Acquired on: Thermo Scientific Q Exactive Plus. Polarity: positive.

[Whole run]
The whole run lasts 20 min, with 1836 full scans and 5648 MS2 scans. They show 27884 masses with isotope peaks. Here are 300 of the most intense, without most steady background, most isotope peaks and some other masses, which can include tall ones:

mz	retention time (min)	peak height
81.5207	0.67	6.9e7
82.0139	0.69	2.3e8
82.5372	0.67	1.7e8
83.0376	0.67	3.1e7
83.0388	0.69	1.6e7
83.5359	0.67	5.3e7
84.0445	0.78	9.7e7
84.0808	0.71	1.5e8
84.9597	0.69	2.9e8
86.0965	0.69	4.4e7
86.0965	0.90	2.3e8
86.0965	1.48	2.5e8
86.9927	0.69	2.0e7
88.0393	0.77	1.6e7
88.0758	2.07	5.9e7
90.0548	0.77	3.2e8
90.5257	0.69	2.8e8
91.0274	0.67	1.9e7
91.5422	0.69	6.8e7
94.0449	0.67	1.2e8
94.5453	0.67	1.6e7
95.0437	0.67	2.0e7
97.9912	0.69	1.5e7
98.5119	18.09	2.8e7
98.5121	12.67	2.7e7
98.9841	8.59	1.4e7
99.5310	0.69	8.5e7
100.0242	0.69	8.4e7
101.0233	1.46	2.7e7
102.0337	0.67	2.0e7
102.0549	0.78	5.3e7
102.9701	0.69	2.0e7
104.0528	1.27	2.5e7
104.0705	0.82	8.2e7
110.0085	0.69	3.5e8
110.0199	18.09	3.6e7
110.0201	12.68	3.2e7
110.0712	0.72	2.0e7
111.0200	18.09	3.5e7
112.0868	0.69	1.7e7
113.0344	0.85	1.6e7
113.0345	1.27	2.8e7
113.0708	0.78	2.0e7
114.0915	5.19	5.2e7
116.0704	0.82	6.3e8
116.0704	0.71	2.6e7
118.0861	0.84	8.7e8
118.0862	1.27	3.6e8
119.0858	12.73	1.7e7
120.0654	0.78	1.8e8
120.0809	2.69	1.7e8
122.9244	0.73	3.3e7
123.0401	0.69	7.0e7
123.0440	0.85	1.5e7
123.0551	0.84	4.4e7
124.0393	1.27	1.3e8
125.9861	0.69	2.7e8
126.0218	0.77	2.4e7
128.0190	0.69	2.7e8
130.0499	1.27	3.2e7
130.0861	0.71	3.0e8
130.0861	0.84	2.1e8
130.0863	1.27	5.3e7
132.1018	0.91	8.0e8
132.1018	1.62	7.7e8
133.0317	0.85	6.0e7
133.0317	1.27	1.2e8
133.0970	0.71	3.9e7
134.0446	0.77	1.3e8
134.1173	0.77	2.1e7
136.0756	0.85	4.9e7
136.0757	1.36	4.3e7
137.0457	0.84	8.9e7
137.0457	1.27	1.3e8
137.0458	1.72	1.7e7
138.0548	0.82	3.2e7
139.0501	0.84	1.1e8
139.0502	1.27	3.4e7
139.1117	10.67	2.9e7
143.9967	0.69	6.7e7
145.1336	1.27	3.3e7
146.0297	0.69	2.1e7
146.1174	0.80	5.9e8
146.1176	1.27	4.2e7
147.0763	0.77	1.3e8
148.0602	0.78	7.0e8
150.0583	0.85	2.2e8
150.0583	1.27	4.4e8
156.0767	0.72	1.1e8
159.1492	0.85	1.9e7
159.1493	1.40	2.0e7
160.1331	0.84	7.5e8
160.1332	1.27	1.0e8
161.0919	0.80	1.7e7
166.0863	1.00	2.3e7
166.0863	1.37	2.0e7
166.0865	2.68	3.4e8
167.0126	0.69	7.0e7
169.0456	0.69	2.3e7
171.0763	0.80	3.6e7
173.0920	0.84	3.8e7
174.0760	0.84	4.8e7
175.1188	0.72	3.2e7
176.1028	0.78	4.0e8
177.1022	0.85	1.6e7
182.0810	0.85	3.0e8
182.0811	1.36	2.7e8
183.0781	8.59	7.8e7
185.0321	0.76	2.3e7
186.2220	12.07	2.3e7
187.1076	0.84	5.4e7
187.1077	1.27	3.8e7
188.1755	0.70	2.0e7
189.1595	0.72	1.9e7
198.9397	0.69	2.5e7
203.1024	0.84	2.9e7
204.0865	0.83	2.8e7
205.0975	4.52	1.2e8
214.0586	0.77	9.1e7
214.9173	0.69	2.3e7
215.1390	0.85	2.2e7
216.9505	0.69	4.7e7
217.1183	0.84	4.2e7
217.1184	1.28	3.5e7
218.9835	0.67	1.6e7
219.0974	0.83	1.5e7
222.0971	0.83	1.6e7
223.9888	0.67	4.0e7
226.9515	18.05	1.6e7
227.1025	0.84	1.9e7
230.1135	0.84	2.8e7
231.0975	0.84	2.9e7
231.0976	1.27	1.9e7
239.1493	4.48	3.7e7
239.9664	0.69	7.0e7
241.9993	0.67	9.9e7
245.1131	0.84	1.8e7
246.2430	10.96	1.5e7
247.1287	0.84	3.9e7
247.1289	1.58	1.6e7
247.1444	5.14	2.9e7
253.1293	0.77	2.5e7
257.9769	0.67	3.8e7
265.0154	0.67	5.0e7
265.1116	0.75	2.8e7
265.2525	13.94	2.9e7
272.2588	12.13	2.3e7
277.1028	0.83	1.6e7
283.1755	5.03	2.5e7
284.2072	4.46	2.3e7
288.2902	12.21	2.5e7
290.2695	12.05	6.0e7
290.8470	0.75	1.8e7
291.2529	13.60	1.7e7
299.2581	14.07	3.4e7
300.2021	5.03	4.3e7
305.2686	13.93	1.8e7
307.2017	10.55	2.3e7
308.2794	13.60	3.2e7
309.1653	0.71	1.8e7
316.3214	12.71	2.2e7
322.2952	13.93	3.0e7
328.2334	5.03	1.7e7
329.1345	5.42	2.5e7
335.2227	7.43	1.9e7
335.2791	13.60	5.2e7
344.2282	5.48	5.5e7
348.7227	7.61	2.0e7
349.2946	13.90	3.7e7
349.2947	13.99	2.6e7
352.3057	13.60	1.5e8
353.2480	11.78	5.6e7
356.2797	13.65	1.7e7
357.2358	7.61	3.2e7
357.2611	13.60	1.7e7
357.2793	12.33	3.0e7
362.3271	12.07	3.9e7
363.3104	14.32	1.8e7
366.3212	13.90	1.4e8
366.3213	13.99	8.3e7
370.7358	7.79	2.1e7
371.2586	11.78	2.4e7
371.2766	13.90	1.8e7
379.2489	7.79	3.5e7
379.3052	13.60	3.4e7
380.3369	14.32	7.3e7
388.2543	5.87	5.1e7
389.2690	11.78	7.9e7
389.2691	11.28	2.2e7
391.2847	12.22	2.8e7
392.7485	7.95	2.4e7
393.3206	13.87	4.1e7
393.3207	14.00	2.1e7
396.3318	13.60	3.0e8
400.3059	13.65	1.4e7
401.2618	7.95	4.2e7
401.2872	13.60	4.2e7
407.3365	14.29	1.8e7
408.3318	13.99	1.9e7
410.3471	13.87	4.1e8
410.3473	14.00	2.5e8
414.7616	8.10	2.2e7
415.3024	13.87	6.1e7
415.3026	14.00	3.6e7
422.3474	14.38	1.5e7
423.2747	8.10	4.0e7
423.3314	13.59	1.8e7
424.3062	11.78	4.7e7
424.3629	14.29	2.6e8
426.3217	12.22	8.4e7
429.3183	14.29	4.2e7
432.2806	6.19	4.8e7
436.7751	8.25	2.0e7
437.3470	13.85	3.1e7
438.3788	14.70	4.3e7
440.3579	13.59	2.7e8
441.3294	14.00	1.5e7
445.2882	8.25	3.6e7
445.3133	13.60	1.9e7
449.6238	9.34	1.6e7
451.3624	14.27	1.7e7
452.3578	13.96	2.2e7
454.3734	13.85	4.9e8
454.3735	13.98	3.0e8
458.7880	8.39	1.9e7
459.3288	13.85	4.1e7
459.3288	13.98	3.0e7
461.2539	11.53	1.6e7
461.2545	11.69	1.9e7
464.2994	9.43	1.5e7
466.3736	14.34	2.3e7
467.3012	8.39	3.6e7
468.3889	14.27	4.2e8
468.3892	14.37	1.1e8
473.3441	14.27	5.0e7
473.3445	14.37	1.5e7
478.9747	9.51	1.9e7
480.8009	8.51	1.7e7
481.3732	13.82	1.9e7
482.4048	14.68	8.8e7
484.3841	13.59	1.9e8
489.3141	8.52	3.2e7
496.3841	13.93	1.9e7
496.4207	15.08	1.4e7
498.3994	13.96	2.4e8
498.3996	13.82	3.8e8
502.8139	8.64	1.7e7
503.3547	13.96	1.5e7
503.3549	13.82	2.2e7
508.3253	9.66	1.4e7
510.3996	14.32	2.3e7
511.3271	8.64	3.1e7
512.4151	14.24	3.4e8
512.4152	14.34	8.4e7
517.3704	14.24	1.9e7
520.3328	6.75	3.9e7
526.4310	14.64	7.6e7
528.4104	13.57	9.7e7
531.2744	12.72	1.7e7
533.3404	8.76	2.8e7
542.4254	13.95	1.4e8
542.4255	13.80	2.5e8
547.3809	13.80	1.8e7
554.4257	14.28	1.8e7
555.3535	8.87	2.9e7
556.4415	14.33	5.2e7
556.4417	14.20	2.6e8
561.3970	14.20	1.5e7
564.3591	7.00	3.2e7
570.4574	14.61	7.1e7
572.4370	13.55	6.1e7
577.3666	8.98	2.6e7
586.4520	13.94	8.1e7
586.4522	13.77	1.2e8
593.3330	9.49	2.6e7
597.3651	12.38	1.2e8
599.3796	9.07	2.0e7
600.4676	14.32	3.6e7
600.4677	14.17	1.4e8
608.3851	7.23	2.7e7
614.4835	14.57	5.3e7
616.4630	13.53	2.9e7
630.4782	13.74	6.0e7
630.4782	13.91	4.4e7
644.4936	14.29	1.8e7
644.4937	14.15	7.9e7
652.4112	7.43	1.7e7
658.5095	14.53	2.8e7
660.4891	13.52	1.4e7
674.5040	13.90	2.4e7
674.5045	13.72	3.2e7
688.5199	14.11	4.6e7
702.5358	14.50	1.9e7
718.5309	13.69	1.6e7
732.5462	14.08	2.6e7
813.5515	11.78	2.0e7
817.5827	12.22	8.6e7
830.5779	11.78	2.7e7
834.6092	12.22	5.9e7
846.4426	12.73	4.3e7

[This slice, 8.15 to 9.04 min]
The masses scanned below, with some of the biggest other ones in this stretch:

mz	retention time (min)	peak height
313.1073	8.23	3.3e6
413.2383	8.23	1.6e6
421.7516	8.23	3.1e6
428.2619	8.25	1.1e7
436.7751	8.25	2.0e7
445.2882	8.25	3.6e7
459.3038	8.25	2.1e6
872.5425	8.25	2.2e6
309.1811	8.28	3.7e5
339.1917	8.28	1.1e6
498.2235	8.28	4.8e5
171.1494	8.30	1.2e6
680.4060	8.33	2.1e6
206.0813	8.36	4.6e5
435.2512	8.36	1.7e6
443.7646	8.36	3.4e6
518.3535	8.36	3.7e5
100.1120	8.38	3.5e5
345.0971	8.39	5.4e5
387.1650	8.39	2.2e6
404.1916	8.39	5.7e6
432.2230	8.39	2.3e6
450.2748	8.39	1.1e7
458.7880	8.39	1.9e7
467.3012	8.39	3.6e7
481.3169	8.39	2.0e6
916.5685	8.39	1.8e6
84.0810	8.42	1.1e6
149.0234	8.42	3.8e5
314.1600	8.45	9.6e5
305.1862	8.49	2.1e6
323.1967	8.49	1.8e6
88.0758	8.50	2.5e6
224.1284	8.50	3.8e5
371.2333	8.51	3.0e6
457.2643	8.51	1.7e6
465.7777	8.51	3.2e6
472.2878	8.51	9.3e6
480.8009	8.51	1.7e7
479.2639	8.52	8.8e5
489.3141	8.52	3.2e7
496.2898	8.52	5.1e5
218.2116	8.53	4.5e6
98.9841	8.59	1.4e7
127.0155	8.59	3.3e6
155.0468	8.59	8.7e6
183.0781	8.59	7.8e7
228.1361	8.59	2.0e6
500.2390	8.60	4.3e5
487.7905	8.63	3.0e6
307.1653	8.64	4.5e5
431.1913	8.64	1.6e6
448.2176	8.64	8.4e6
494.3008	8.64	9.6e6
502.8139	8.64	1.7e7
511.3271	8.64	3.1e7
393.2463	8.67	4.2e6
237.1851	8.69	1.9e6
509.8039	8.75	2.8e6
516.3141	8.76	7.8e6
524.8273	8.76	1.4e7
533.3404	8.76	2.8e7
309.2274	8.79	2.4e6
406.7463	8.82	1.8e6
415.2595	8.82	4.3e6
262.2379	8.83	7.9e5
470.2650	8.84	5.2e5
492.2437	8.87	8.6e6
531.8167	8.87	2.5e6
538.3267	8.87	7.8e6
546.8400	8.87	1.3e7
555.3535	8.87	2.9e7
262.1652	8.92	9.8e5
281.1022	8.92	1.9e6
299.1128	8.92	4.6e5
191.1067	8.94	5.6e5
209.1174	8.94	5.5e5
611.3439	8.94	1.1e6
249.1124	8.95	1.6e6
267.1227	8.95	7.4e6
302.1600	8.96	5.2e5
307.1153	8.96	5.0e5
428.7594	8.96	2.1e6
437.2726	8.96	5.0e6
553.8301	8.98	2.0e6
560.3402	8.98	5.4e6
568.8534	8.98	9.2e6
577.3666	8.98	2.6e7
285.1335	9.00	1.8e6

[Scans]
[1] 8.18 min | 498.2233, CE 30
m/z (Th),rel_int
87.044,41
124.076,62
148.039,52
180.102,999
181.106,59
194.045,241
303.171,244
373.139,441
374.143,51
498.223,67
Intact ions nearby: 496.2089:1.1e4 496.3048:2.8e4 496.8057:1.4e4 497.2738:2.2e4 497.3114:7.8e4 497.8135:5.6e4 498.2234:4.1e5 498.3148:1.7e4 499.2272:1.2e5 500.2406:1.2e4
By mass alone: 124.076 C7H10NO+. Candidate ion formulas, none certain: C26H32N3O7+, score 0.37.

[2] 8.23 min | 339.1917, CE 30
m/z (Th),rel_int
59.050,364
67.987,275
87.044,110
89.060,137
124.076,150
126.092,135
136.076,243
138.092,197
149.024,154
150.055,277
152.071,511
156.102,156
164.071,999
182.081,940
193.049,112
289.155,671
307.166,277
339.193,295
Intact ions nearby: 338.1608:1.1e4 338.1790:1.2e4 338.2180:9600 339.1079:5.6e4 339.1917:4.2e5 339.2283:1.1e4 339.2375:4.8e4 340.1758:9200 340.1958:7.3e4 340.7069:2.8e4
Formula only (level 4): C17H26N2O5, [M+H]+.
Annotated peaks: 339.193 = C17H27N2O5+ (precursor); 307.166 = C16H23N2O4+ (loss of CH4O); 289.155 = C16H21N2O3+; 193.049 = C10H9O4+ (loss of C7H18N2O); 182.081 = C9H12NO3+ (loss of C8H15NO2); 164.071 = C9H10NO2+ (loss of C8H17NO3); 156.102 = C8H14NO2+ (loss of C9H13NO3); 152.071 = C8H10NO2+ (loss of C9H17NO3); 150.055 = C8H8NO2+ (loss of C9H19NO3); 149.024 = C8H5O3+ (loss of C9H22N2O2); 138.092 = C8H12NO+; 136.076 = C8H10NO+; 126.092 = C7H12NO+; 124.076 = C7H10NO+; 87.044 = C4H7O2+; 59.050 = C3H7O+

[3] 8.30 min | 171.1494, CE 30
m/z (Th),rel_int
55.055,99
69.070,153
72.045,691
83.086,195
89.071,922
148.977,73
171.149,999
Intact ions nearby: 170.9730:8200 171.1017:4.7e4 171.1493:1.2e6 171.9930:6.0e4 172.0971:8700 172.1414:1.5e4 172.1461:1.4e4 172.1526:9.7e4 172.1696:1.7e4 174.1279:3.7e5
C9H19N2O+; most likely C9H18N2O as [M+H]+. No structure assigned. Estimated probability 0.89.
Annotated peaks: 171.149 = C9H19N2O+ (precursor); 89.071 = C3H9N2O+ (loss of C6H10); 83.086 = C6H11+ (loss of C3H8N2O); 72.045 = C3H6NO+ (loss of C6H13N); 69.070 = C5H9+ (loss of C4H10N2O); 55.055 = C4H7+ (loss of C5H12N2O)
Chance of each structure for C9H18N2O [M+H]+: 3-Cyclohexyl-1,1-dimethylurea, CN(C)C(=O)NC1CCCCC1: 28%; none of these: 72%

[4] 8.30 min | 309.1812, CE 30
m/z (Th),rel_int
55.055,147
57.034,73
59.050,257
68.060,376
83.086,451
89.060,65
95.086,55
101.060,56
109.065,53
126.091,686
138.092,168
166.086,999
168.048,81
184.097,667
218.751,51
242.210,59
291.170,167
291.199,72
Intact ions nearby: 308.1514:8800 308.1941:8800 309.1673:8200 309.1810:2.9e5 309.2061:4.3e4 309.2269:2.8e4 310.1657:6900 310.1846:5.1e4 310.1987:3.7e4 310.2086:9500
Best formula C16H24N2O4 as [M+H]+; not identified further.
Annotated peaks: 291.170 = C16H23N2O3+ (loss of H2O); 184.097 = C9H14NO3+ (loss of C7H11NO); 166.086 = C9H12NO2+ (loss of C7H13NO2); 138.092 = C8H12NO+ (loss of C8H13NO3); 126.091 = C7H12NO+ (loss of C9H13NO3); 109.065 = C7H9O+; 101.060 = C5H9O2+; 95.086 = C7H11+; 83.086 = C6H11+; 59.050 = C3H7O+; 57.034 = C3H5O+; 55.055 = C4H7+

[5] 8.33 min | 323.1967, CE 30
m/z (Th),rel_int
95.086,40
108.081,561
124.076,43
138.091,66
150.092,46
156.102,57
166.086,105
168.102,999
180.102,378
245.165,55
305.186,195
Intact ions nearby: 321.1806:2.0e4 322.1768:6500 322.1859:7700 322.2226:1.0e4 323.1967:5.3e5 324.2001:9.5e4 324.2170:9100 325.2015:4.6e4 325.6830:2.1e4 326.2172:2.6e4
Ion formula probably C17H27N2O4+. Estimated probability 0.64.
Annotated peaks: 305.186 = C17H25N2O3+ (loss of H2O); 245.165 = C15H21N2O+ (loss of C2H6O3); 180.102 = C10H14NO2+ (loss of C7H13NO2); 168.102 = C9H14NO2+ (loss of C8H13NO2); 166.086 = C9H12NO2+ (loss of C8H15NO2); 156.102 = C8H14NO2+ (loss of C9H13NO2); 150.092 = C9H12NO+ (loss of C8H15NO3); 138.091 = C8H12NO+ (loss of C9H15NO3); 124.076 = C7H10NO+ (loss of C10H17NO3); 108.081 = C7H10N+; 95.086 = C7H11+

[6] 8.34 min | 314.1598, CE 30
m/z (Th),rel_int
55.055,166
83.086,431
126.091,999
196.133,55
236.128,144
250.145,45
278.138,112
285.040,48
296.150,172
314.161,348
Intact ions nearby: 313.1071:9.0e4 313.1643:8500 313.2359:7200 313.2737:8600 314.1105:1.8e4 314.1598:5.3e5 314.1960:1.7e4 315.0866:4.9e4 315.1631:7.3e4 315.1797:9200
The ion is C15H24NO6+. Estimated probability 0.97. Likely class: Carboxylic acids and derivatives.
Annotated peaks: 314.161 = C15H24NO6+ (precursor); 296.150 = C15H22NO5+ (loss of H2O); 278.138 = C15H20NO4+ (loss of 2 H2O); 250.145 = C14H20NO3+ (loss of CH2O2 + H2O); 236.128 = C13H18NO3+ (loss of C2H6O3); 196.133 = C11H18NO2+ (loss of C4H6O4); 126.091 = C7H12NO+ (loss of C8H12O5); 83.086 = C6H11+; 55.055 = C4H7+

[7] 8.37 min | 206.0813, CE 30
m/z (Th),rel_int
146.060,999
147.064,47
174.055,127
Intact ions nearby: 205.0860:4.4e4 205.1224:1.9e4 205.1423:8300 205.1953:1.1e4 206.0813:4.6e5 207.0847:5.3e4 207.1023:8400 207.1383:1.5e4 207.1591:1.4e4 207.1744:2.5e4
C11H12NO3+; most likely C11H11NO3 as [M+H]+. No structure assigned. Estimated probability 0.98.
Annotated peaks: 174.055 = C10H8NO2+ (loss of CH4O); 146.060 = C9H8NO+ (loss of C2H4O2)
Chance of each structure for C11H11NO3 [M+H]+: Methyl oxindole-3-acetate, COC(=O)CC1C(=O)Nc2ccccc21: 40%; none of these: 60%

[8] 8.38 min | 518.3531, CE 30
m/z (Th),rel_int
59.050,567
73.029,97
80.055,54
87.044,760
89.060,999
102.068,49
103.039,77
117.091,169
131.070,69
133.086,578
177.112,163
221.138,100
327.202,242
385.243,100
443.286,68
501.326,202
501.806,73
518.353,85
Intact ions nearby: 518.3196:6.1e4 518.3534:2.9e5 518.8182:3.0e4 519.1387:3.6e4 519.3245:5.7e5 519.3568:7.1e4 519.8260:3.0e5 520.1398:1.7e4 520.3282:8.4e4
C23H52NO11+; most likely C23H48O11 as [M+NH4]+. No structure assigned. Estimated probability 0.95.
Annotated peaks: 518.353 = C23H52NO11+ (precursor); 501.326 = C23H49O11+ (loss of NH3); 443.286 = C20H43O10+ (loss of C3H9NO); 385.243 = C17H37O9+ (loss of C6H15NO2); 327.202 = C14H31O8+ (loss of C9H21NO3); 221.138 = C10H21O5+; 177.112 = C8H17O4+; 133.086 = C6H13O3+; 131.070 = C6H11O3+; 117.091 = C6H13O2+; 103.039 = C4H7O3+; 89.060 = C4H9O2+; 87.044 = C4H7O2+; 73.029 = C3H5O2+; 59.050 = C3H7O+
Chance of each structure for C23H48O11 [M+NH4]+: CC(CO)OCC(C)OCC(C)OCCOCCOCCOCCOCCOCCOCCO (in silico): 16%; none of these: 84%

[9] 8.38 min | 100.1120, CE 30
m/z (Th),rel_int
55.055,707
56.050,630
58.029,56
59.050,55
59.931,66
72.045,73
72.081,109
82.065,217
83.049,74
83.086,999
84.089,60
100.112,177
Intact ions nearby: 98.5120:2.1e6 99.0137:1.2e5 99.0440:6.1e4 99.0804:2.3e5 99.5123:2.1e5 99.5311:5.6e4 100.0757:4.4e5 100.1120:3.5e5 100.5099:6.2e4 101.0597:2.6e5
C6H14N+; most likely C6H13N as [M+H]+. No structure assigned. Estimated probability 0.99.
Annotated peaks: 100.112 = C6H14N+ (precursor); 83.086 = C6H11+ (loss of NH3); 72.081 = C4H10N+ (loss of C2H4); 56.050 = C3H6N+ (loss of C3H8); 55.055 = C4H7+ (loss of C2H7N)
Chance of each structure for C6H13N [M+H]+: Cyclohexylamine, NC1CCCCC1: 44%; none of these: 56%

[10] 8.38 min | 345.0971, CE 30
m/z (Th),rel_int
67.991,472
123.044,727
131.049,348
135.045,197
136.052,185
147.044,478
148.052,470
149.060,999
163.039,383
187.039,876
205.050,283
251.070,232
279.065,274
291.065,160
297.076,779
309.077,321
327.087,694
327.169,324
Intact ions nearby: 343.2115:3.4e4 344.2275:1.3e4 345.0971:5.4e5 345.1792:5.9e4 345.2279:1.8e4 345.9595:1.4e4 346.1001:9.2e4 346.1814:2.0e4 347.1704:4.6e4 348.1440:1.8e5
The ion is C18H17O7+. Estimated probability 1.00.
Annotated peaks: 327.087 = C18H15O6+ (loss of H2O); 309.077 = C18H13O5+ (loss of 2 H2O); 297.076 = C17H13O5+ (loss of CH4O2); 291.065 = C18H11O4+ (loss of 3 H2O); 279.065 = C17H11O4+; 251.070 = C16H11O3+ (loss of C2H6O4); 205.050 = C11H9O4+ (loss of C7H8O3); 187.039 = C11H7O3+ (loss of C7H10O4); 163.039 = C9H7O3+ (loss of C9H10O4); 149.060 = C9H9O2+ (loss of C9H8O5); 148.052 = C9H8O2+•; 147.044 = C9H7O2+ (loss of C9H10O5); 136.052 = C8H8O2+•; 135.045 = C8H7O2+; 131.049 = C9H7O+; 123.044 = C7H7O2+

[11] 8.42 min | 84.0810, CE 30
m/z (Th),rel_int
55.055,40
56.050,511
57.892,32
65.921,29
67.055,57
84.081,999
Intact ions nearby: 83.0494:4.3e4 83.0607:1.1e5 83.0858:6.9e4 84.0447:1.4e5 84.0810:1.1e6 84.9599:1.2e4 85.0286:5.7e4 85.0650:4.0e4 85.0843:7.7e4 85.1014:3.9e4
The ion is C5H10N+. Estimated probability 1.00.
Annotated peaks: 84.081 = C5H10N+ (precursor); 67.055 = C5H7+ (loss of NH3); 56.050 = C3H6N+ (loss of C2H4); 55.055 = C4H7+ (loss of CH3N)

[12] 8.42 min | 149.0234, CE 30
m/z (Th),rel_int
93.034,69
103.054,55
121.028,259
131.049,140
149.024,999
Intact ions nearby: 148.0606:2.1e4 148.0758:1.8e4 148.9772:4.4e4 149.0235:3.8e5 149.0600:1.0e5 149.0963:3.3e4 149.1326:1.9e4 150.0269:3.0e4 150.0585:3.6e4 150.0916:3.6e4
The ion is C8H5O3+. Estimated probability 1.00.
Annotated peaks: 149.024 = C8H5O3+ (precursor); 121.028 = C7H5O2+ (loss of CO); 93.034 = C6H5O+ (loss of C2O2)

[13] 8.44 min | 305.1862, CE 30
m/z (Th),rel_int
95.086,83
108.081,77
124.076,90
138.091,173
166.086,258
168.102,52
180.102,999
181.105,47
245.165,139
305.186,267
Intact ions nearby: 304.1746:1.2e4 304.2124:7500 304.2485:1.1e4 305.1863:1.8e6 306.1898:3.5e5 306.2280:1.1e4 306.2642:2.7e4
The ion is C17H25N2O3+. Estimated probability 0.98.
Annotated peaks: 305.186 = C17H25N2O3+ (precursor); 245.165 = C15H21N2O+ (loss of C2H4O2); 180.102 = C10H14NO2+ (loss of C7H11NO); 168.102 = C9H14NO2+ (loss of C8H11NO); 166.086 = C9H12NO2+ (loss of C8H13NO); 138.091 = C8H12NO+ (loss of C9H13NO2); 124.076 = C7H10NO+ (loss of C10H15NO2); 108.081 = C7H10N+ (loss of C10H15NO3); 95.086 = C7H11+

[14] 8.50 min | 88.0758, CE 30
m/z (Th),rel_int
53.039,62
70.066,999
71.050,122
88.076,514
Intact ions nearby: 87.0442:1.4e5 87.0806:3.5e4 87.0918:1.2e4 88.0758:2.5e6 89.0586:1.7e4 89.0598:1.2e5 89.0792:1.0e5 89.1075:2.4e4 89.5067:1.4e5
The ion is C4H10NO+. Possibly formed in the source. Estimated probability 1.00.
Annotated peaks: 88.076 = C4H10NO+ (precursor); 71.050 = C4H7O+ (loss of NH3); 70.066 = C4H8N+ (loss of H2O); 53.039 = C4H5+ (loss of H2O + NH3)

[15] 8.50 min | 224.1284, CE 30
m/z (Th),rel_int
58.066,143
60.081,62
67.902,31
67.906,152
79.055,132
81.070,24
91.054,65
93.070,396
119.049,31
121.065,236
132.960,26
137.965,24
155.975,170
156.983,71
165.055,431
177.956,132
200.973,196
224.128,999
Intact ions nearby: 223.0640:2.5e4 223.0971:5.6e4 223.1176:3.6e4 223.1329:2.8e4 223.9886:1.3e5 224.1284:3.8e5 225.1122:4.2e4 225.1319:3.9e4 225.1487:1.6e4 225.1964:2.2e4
The ion is C12H18NO3+. Estimated probability 1.00.
Annotated peaks: 224.128 = C12H18NO3+ (precursor); 165.055 = C9H9O3+ (loss of C3H9N); 121.065 = C8H9O+ (loss of C4H9NO2); 119.049 = C8H7O+ (loss of C4H11NO2); 93.070 = C7H9+ (loss of C5H9NO3); 91.054 = C7H7+ (loss of C5H11NO3); 81.070 = C6H9+ (loss of C6H9NO3); 79.055 = C6H7+ (loss of C6H11NO3); 60.081 = C3H10N+ (loss of C9H8O3); 58.066 = C3H8N+ (loss of C9H10O3)

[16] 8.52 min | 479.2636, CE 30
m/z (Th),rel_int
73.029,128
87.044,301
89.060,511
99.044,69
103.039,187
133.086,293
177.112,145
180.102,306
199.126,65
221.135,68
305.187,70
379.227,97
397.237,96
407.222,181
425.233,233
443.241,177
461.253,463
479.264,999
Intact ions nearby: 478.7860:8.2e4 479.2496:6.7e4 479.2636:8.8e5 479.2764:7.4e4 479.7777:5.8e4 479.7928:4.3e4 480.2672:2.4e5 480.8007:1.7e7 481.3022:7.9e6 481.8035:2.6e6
Ion formula probably C26H39O8+. Estimated probability 0.55.
Annotated peaks: 479.264 = C26H39O8+ (precursor); 461.253 = C26H37O7+ (loss of H2O); 443.241 = C26H35O6+ (loss of 2 H2O); 425.233 = C26H33O5+ (loss of 3 H2O); 407.222 = C26H31O4+; 397.237 = C25H33O4+; 379.227 = C25H31O3+; 177.112 = C8H17O4+; 133.086 = C6H13O3+; 103.039 = C4H7O3+; 99.044 = C5H7O2+; 89.060 = C4H9O2+; 87.044 = C4H7O2+; 73.029 = C3H5O2+

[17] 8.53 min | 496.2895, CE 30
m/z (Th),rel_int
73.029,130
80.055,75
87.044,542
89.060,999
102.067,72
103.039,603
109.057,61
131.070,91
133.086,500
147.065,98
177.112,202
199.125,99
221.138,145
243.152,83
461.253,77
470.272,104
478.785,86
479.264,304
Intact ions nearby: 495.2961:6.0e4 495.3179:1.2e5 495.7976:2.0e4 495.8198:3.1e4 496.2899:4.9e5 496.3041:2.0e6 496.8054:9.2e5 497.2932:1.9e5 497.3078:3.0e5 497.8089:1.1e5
Ion formula probably C26H42NO8+. Estimated probability 0.59. The spectrum may be mixed.
Annotated peaks: 479.264 = C26H39O8+ (loss of NH3); 461.253 = C26H37O7+ (loss of H2O + NH3); 221.138 = C10H21O5+; 177.112 = C8H17O4+; 147.065 = C6H11O4+; 133.086 = C6H13O3+; 131.070 = C6H11O3+; 103.039 = C4H7O3+; 89.060 = C4H9O2+; 87.044 = C4H7O2+; 73.029 = C3H5O2+

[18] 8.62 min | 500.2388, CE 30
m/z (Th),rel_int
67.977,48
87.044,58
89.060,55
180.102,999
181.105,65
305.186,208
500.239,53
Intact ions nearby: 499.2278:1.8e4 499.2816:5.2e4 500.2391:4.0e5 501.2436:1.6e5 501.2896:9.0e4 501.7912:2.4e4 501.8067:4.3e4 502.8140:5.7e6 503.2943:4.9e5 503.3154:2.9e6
By mass alone: 89.060 C4H9O2+, 87.044 C4H7O2+. Candidate ion formulas, none certain: C26H34N3O7+, score 0.34.

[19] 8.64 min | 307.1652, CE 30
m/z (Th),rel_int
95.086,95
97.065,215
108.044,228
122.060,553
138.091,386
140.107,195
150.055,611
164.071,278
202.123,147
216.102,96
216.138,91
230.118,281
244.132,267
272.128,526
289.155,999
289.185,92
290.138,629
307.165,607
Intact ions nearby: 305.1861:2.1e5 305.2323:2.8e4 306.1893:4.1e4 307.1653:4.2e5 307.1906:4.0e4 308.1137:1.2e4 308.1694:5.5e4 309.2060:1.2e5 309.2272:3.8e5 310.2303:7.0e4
C16H23N2O4+; most likely C16H22N2O4 as [M+H]+. No structure assigned. Estimated probability 0.76.
Annotated peaks: 307.165 = C16H23N2O4+ (precursor); 289.155 = C16H21N2O3+ (loss of H2O); 272.128 = C16H18NO3+ (loss of H2O + NH3); 244.132 = C15H18NO2+ (loss of CH5NO2); 230.118 = C14H16NO2+ (loss of C2H7NO2); 216.138 = C14H18NO+ (loss of C2H5NO3); 216.102 = C13H14NO2+ (loss of C3H9NO2); 202.123 = C13H16NO+ (loss of C3H7NO3); 164.071 = C9H10NO2+ (loss of C7H13NO2); 150.055 = C8H8NO2+ (loss of C8H15NO2); 140.107 = C8H14NO+ (loss of C8H9NO3); 138.091 = C8H12NO+ (loss of C8H11NO3); 122.060 = C7H8NO+ (loss of C9H15NO3); 108.044 = C6H6NO+ (loss of C10H17NO3); 97.065 = C6H9O+; 95.086 = C7H11+

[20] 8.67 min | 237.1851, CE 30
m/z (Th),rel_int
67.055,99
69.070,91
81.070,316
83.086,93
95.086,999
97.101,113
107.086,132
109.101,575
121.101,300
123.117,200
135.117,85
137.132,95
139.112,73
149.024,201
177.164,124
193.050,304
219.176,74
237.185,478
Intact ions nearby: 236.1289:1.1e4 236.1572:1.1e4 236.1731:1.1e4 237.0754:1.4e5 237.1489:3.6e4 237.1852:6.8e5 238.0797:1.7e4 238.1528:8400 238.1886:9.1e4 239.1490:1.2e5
The ion is C15H25O2+. Estimated probability 1.00.
Annotated peaks: 237.185 = C15H25O2+ (precursor); 177.164 = C13H21+ (loss of C2H4O2); 139.112 = C9H15O+ (loss of C6H10O); 137.132 = C10H17+ (loss of C5H8O2); 135.117 = C10H15+ (loss of C5H10O2); 123.117 = C9H15+ (loss of C6H10O2); 121.101 = C9H13+ (loss of C6H12O2); 109.101 = C8H13+ (loss of C7H12O2); 107.086 = C8H11+ (loss of C7H14O2); 97.101 = C7H13+ (loss of C8H12O2); 95.086 = C7H11+ (loss of C8H14O2); 83.086 = C6H11+ (loss of C9H14O2); 81.070 = C6H9+ (loss of C9H16O2); 69.070 = C5H9+ (loss of C10H16O2); 67.055 = C5H7+ (loss of C10H18O2)

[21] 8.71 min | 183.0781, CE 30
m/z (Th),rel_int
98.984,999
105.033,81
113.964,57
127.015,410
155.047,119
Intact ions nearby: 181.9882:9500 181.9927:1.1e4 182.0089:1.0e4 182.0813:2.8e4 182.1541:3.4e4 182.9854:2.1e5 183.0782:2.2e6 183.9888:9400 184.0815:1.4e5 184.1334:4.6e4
C6H15O4P, seen as [M+H]+; assigned to Triethyl phosphate, CCOP(=O)(OCC)OCC. Estimated probability 0.97.
Annotated peaks: 155.047 = C4H12O4P+ (loss of C2H4); 127.015 = C2H8O4P+ (loss of C4H8); 98.984 = H4O4P+ (loss of C6H12)
Chance of each structure for C6H15O4P [M+H]+: Triethyl phosphate, CCOP(=O)(OCC)OCC: 97%; none of these: 3%

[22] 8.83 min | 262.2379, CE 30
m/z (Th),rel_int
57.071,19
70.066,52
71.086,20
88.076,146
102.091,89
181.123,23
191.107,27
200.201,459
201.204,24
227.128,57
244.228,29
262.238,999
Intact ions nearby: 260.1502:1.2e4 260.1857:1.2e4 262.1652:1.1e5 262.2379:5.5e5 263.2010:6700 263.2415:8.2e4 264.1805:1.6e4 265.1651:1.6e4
The ion is C14H32NO3+. Estimated probability 1.00. Likely class: Organonitrogen compounds.
Annotated peaks: 262.238 = C14H32NO3+ (precursor); 244.228 = C14H30NO2+ (loss of H2O); 200.201 = C12H26NO+ (loss of C2H6O2); 102.091 = C5H12NO+ (loss of C9H20O2); 88.076 = C4H10NO+ (loss of C10H22O2); 71.086 = C5H11+ (loss of C9H21NO3); 70.066 = C4H8N+; 57.071 = C4H9+

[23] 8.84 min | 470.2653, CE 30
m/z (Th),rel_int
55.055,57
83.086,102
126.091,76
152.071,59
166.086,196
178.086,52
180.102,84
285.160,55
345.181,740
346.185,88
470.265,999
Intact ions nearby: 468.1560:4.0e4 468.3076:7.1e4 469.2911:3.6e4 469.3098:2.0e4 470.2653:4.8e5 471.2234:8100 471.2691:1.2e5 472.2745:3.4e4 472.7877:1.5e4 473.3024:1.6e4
The ion is C26H36N3O5+. Possibly formed in the source. Estimated probability 0.94.
Annotated peaks: 470.265 = C26H36N3O5+ (precursor); 345.181 = C19H25N2O4+ (loss of C7H11NO); 285.160 = C17H21N2O2+ (loss of C9H15NO3); 180.102 = C10H14NO2+; 178.086 = C10H12NO2+; 166.086 = C9H12NO2+; 152.071 = C8H10NO2+; 126.091 = C7H12NO+; 83.086 = C6H11+; 55.055 = C4H7+

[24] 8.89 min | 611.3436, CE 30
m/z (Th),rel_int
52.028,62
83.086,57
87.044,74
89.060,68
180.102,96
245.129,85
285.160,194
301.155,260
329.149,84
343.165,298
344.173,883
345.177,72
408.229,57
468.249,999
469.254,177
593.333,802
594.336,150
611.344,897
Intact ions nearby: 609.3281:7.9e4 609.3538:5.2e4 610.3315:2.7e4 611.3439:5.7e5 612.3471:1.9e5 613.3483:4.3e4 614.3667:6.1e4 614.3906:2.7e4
C33H47N4O7+; most likely C33H46N4O7 as [M+H]+. No structure assigned. Estimated probability 0.96. Likely class: Tetrapyrroles and derivatives.
Annotated peaks: 611.344 = C33H47N4O7+ (precursor); 593.333 = C33H45N4O6+ (loss of H2O); 468.249 = C26H34N3O5+ (loss of C7H13NO2); 408.229 = C24H30N3O3+; 344.173 = C19H24N2O4+•; 343.165 = C19H23N2O4+; 329.149 = C18H21N2O4+; 301.155 = C17H21N2O3+; 285.160 = C17H21N2O2+; 245.129 = C14H17N2O2+; 180.102 = C10H14NO2+; 87.044 = C4H7O2+; 83.086 = C6H11+

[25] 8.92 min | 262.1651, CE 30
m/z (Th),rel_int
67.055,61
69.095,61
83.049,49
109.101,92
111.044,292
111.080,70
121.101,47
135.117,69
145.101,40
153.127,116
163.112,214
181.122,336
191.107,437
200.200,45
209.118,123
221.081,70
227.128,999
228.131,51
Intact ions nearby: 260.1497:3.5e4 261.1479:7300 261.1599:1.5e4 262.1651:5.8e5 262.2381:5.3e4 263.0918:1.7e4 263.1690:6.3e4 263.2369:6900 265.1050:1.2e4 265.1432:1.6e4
C12H24NO5+; most likely C12H20O5 as [M+NH4]+. No structure assigned. Estimated probability 0.98.
Annotated peaks: 227.128 = C12H19O4+ (loss of H2O + NH3); 209.118 = C12H17O3+ (loss of 2 H2O + NH3); 191.107 = C12H15O2+; 181.122 = C11H17O2+; 163.112 = C11H15O+; 153.127 = C10H17O+ (loss of C2H7NO4); 145.101 = C11H13+; 135.117 = C10H15+; 121.101 = C9H13+; 111.080 = C7H11O+ (loss of C5H13NO4); 111.044 = C6H7O2+; 109.101 = C8H13+ (loss of C4H11NO5); 83.049 = C5H7O+ (loss of C7H17NO4); 67.055 = C5H7+ (loss of C7H17NO5)

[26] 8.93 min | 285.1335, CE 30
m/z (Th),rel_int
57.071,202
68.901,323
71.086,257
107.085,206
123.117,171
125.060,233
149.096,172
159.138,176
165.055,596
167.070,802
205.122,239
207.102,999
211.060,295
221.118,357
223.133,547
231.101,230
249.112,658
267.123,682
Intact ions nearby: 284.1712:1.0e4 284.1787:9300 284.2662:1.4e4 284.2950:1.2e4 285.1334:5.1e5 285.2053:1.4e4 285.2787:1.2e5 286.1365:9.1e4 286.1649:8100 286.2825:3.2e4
C14H21O6+; most likely C14H20O6 as [M+H]+. No structure assigned. Estimated probability 0.94.
Annotated peaks: 267.123 = C14H19O5+ (loss of H2O); 249.112 = C14H17O4+ (loss of 2 H2O); 231.101 = C14H15O3+ (loss of 3 H2O); 223.133 = C13H19O3+ (loss of CH2O3); 221.118 = C13H17O3+ (loss of CH2O2 + H2O); 211.060 = C10H11O5+ (loss of C4H10O); 207.102 = C12H15O3+ (loss of C2H6O3); 205.122 = C13H17O2+ (loss of CH4O4); 167.070 = C9H11O3+ (loss of C5H10O3); 165.055 = C9H9O3+ (loss of C5H12O3); 149.096 = C10H13O+ (loss of C4H8O5); 125.060 = C7H9O2+ (loss of C7H12O4); 123.117 = C9H15+ (loss of C5H6O6); 107.085 = C8H11+ (loss of C6H10O6); 71.086 = C5H11+; 57.071 = C4H9+
Chance of each structure for C14H20O6 [M+H]+: Cc1c(CCCC(C)O)oc(CCC(=O)O)c1C(=O)O: 11%; Rhytismatone A, CCCCCCCC(O)=C1C(=O)CC(C(=O)O)OC1=O: 3%; CCCCC(O)c1oc(CCC(=O)O)c(C(=O)O)c1C (in silico): 3%; none of these: 83%

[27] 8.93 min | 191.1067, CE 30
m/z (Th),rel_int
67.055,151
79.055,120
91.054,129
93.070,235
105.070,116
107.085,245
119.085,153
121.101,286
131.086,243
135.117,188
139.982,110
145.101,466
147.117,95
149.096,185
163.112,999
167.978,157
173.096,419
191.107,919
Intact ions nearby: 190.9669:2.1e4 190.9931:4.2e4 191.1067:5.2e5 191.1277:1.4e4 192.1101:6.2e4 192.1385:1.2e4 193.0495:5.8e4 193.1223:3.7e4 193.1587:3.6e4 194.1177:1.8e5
Elutes with scan 25, which has this ion among its fragments, so it may be a piece broken off in the ion source. Going by this scan only: The ion is C12H15O2+. Estimated probability 1.00.
Annotated peaks: 191.107 = C12H15O2+ (precursor); 173.096 = C12H13O+ (loss of H2O); 163.112 = C11H15O+ (loss of CO); 149.096 = C10H13O+ (loss of C2H2O); 147.117 = C11H15+ (loss of CO2); 145.101 = C11H13+ (loss of CH2O2); 135.117 = C10H15+ (loss of C2O2); 131.086 = C10H11+ (loss of C2H4O2); 121.101 = C9H13+ (loss of C3H2O2); 119.085 = C9H11+ (loss of C3H4O2); 107.085 = C8H11+ (loss of C4H4O2); 105.070 = C8H9+ (loss of C4H6O2); 93.070 = C7H9+ (loss of C5H6O2); 91.054 = C7H7+ (loss of C5H8O2); 79.055 = C6H7+ (loss of C6H8O2); 67.055 = C5H7+ (loss of C7H8O2)

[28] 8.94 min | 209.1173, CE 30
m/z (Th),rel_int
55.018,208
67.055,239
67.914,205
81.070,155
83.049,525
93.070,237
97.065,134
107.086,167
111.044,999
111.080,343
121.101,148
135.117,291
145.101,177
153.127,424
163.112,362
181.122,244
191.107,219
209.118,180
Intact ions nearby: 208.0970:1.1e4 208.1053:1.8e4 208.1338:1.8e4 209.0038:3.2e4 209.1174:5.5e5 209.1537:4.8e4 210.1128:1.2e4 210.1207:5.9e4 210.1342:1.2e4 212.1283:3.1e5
Appears at about the same time as scan 25, and together they fit one molecule, C12H20O5, as [M+NH4]+ there and [M+H-2H2O]+ here. The ion is then C12H17O3+.
Annotated peaks: 209.118 = C12H17O3+ (precursor); 191.107 = C12H15O2+ (loss of H2O); 181.122 = C11H17O2+ (loss of CO); 163.112 = C11H15O+ (loss of CH2O2); 153.127 = C10H17O+ (loss of C2O2); 145.101 = C11H13+ (loss of CH2O2 + H2O); 135.117 = C10H15+ (loss of C2H2O3); 121.101 = C9H13+ (loss of C3H4O3); 111.080 = C7H11O+ (loss of C5H6O2); 111.044 = C6H7O2+ (loss of C6H10O); 107.086 = C8H11+ (loss of C4H6O3); 97.065 = C6H9O+ (loss of C6H8O2); 93.070 = C7H9+ (loss of C5H8O3); 83.049 = C5H7O+ (loss of C7H10O2); 81.070 = C6H9+ (loss of C6H8O3); 67.055 = C5H7+ (loss of C7H10O3); 55.018 = C3H3O+ (loss of C9H14O2)

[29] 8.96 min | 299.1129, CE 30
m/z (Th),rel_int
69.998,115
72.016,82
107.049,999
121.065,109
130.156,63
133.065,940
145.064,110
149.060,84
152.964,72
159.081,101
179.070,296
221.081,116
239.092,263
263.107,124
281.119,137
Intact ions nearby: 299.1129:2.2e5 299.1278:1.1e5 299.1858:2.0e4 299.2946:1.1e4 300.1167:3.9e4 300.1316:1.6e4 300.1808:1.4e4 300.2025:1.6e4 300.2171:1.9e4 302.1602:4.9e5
C14H19O7+; most likely C14H18O7 as [M+H]+. No structure assigned. Estimated probability 0.90.
Annotated peaks: 239.092 = C12H15O5+ (loss of C2H4O2); 221.081 = C12H13O4+ (loss of C2H6O3); 179.070 = C10H11O3+ (loss of C4H8O4); 159.081 = C11H11O+ (loss of C3H8O6); 149.060 = C9H9O2+ (loss of C5H10O5); 145.064 = C10H9O+ (loss of C4H10O6); 133.065 = C9H9O+ (loss of C5H10O6); 121.065 = C8H9O+ (loss of C6H10O6); 107.049 = C7H7O+ (loss of C7H12O6)

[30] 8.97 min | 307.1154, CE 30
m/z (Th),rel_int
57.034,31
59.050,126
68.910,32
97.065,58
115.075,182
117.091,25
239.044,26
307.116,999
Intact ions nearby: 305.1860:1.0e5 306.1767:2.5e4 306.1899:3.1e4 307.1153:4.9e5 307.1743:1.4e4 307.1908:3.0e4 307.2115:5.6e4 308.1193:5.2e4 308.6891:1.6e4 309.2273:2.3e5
Ion formula probably C14H20NaO6+. Another ion of the same compound would help confirm this. Estimated probability 0.79.
Annotated peaks: 307.116 = C14H20NaO6+ (precursor); 117.091 = C6H13O2+ (loss of C8H7NaO4); 115.075 = C6H11O2+ (loss of C8H9NaO4); 97.065 = C6H9O+; 59.050 = C3H7O+; 57.034 = C3H5O+

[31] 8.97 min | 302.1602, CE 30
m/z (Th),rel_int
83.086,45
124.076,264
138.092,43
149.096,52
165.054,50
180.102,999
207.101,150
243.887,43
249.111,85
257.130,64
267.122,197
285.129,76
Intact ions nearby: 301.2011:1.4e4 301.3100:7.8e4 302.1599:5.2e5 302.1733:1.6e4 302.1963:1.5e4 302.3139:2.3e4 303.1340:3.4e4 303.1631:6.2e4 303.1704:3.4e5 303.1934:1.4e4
Ion formula probably C14H24NO6+. Estimated probability 0.81.
Annotated peaks: 267.122 = C14H19O5+ (loss of H2O + NH3); 249.111 = C14H17O4+ (loss of 2 H2O + NH3); 207.101 = C12H15O3+; 180.102 = C10H14NO2+ (loss of C4H10O4); 149.096 = C10H13O+ (loss of C4H11NO5); 83.086 = C6H11+

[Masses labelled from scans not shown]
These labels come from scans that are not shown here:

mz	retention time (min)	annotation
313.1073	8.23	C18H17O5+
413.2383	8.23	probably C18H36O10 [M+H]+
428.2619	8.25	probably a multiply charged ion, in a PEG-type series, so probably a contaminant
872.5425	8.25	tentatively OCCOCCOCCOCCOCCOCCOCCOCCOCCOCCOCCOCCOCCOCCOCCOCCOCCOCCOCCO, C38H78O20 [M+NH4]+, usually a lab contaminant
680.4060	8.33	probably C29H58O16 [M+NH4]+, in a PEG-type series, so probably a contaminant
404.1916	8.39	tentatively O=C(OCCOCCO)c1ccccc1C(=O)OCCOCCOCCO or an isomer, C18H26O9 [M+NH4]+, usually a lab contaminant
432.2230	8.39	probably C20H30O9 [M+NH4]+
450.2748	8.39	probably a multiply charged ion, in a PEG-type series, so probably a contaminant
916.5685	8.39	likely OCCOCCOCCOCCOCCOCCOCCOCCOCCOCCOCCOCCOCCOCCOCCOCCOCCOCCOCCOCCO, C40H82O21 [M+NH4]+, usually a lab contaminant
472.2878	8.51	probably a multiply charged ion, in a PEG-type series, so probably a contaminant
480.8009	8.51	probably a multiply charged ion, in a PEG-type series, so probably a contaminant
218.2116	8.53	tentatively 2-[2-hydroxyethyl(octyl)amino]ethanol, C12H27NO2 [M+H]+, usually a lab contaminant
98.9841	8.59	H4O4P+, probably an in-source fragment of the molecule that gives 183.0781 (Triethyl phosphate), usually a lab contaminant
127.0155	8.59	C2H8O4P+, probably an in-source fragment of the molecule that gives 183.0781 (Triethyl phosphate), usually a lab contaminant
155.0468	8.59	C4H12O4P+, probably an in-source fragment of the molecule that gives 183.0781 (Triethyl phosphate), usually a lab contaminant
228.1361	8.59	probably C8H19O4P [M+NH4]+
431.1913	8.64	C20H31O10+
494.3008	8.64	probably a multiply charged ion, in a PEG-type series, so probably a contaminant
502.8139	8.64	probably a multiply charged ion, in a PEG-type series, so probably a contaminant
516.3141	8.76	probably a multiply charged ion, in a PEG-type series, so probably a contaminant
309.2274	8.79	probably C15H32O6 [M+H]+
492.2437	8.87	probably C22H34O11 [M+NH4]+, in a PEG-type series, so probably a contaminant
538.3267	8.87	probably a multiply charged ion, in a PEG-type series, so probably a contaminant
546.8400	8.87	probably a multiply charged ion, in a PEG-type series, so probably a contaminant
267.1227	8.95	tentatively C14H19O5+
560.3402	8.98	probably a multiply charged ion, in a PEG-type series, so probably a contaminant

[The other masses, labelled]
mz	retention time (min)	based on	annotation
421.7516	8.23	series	probably an ethoxylated polymer, one of a series with steps of C2H4O
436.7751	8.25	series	probably an ethoxylated polymer, one of a series with steps of C2H4O
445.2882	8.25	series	probably an ethoxylated polymer, one of a series with steps of C2H4O
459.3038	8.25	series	probably an ethoxylated polymer, one of a series with steps of C2H4O
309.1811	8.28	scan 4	probably C16H24N2O4 [M+H]+
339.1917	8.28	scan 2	probably C17H26N2O5 [M+H]+
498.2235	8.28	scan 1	not assigned
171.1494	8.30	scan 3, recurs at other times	probably C9H18N2O [M+H]+ (perhaps background, or a peak's tail)
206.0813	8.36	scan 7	probably C11H11NO3 [M+H]+
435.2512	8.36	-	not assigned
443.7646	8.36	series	probably an ethoxylated polymer, one of a series with steps of C2H4O
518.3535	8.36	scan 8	probably C23H48O11 [M+NH4]+
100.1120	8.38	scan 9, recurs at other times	probably C6H13N [M+H]+ (perhaps background, or a peak's tail)
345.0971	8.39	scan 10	C18H17O7+
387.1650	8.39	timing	probably [M+H]+ of the molecule that gives 404.1916 (tentatively O=C(OCCOCCO)c1ccccc1C(=O)OCCOCCOCCO or an isomer), usually a lab contaminant
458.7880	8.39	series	probably an ethoxylated polymer, one of a series with steps of C2H4O
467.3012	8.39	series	probably an ethoxylated polymer, one of a series with steps of C2H4O
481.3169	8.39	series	probably an ethoxylated polymer, one of a series with steps of C2H4O
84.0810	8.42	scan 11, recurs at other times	C5H10N+ (perhaps background, or a peak's tail)
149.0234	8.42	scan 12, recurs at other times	C8H5O3+ (perhaps background, or a peak's tail)
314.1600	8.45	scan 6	C15H24NO6+
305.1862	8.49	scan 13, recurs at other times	C17H25N2O3+ (perhaps background, or a peak's tail)
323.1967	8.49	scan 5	tentatively C17H27N2O4+
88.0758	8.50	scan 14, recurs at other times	C4H10NO+ (perhaps background, or a peak's tail)
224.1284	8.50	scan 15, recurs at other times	C12H18NO3+ (perhaps background, or a peak's tail)
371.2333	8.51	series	probably an ethoxylated polymer, one of a series with steps of C2H4O
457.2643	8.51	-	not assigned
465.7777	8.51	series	probably an ethoxylated polymer, one of a series with steps of C2H4O
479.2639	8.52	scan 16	tentatively C26H39O8+
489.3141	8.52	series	probably an ethoxylated polymer, one of a series with steps of C2H4O
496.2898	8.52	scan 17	tentatively C26H42NO8+ (the spectrum may be mixed)
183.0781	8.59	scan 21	Triethyl phosphate, C6H15O4P [M+H]+, usually a lab contaminant
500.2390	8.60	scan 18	not assigned
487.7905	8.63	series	probably an ethoxylated polymer, one of a series with steps of C2H4O
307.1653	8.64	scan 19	probably C16H22N2O4 [M+H]+
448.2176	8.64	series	probably an ethoxylated polymer, one of a series with steps of C2H4O
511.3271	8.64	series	probably an ethoxylated polymer, one of a series with steps of C2H4O
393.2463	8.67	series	probably an ethoxylated polymer, one of a series with steps of C2H4O
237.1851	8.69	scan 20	C15H25O2+
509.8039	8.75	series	probably an ethoxylated polymer, one of a series with steps of C2H4O
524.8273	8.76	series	probably an ethoxylated polymer, one of a series with steps of C2H4O
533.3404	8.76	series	probably an ethoxylated polymer, one of a series with steps of C2H4O
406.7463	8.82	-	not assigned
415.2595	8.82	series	probably an ethoxylated polymer, one of a series with steps of C2H4O
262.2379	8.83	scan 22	C14H32NO3+
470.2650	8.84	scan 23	probably C26H36N3O5+
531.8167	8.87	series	probably an ethoxylated polymer, one of a series with steps of C2H4O
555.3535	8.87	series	probably an ethoxylated polymer, one of a series with steps of C2H4O
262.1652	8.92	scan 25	probably C12H20O5 [M+NH4]+
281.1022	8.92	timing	probably [M+H-H2O]+ of the molecule that gives 299.1128 (C14H18O7)
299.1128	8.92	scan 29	probably C14H18O7 [M+H]+
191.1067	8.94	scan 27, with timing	C12H15O2+, probably an in-source fragment of the molecule that gives 262.1652 (C12H20O5)
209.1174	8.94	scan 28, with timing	probably [M+H-2H2O]+ of the molecule that gives 262.1652 (C12H20O5)
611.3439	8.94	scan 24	probably C33H46N4O7 [M+H]+
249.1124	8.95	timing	probably [M+H-2H2O]+ of the molecule that gives 302.1600 (tentatively C14H20O6)
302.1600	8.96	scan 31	tentatively C14H24NO6+, which with 307.1153 and 249.1124 fits [M+NH4]+ of C14H20O6
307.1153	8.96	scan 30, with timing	probably [M+Na]+ of the molecule that gives 302.1600 (tentatively C14H20O6)
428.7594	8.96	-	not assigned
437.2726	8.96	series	probably an ethoxylated polymer, one of a series with steps of C2H4O
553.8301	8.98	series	probably an ethoxylated polymer, one of a series with steps of C2H4O
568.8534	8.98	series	probably an ethoxylated polymer, one of a series with steps of C2H4O
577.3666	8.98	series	probably an ethoxylated polymer, one of a series with steps of C2H4O
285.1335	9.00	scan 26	probably C14H20O6 [M+H]+

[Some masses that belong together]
- At 8.39 min, 2 masses probably come from one molecule, tentatively O=C(OCCOCCO)c1ccccc1C(=O)OCCOCCOCCO or an isomer (C18H26O9), usually a lab contaminant: 404.1916 [M+NH4]+ and 387.1650 [M+H]+.
- At 8.59 min, 4 masses probably come from one molecule, Triethyl phosphate (C6H15O4P), usually a lab contaminant: 183.0781 [M+H]+, 98.9841 fragment, 127.0155 fragment and 155.0468 fragment.
- At 8.92 min, 3 masses probably come from one molecule, C12H20O5: 262.1652 [M+NH4]+, 209.1174 [M+H-2H2O]+ and 191.1067 fragment.
- At 8.92 min, 2 masses probably come from one molecule, C14H18O7: 299.1128 [M+H]+ and 281.1022 [M+H-H2O]+.
- At 8.96 min, 3 masses probably come from one molecule, C14H20O6: 302.1600 [M+NH4]+, 307.1153 [M+Na]+ and 249.1124 [M+H-2H2O]+.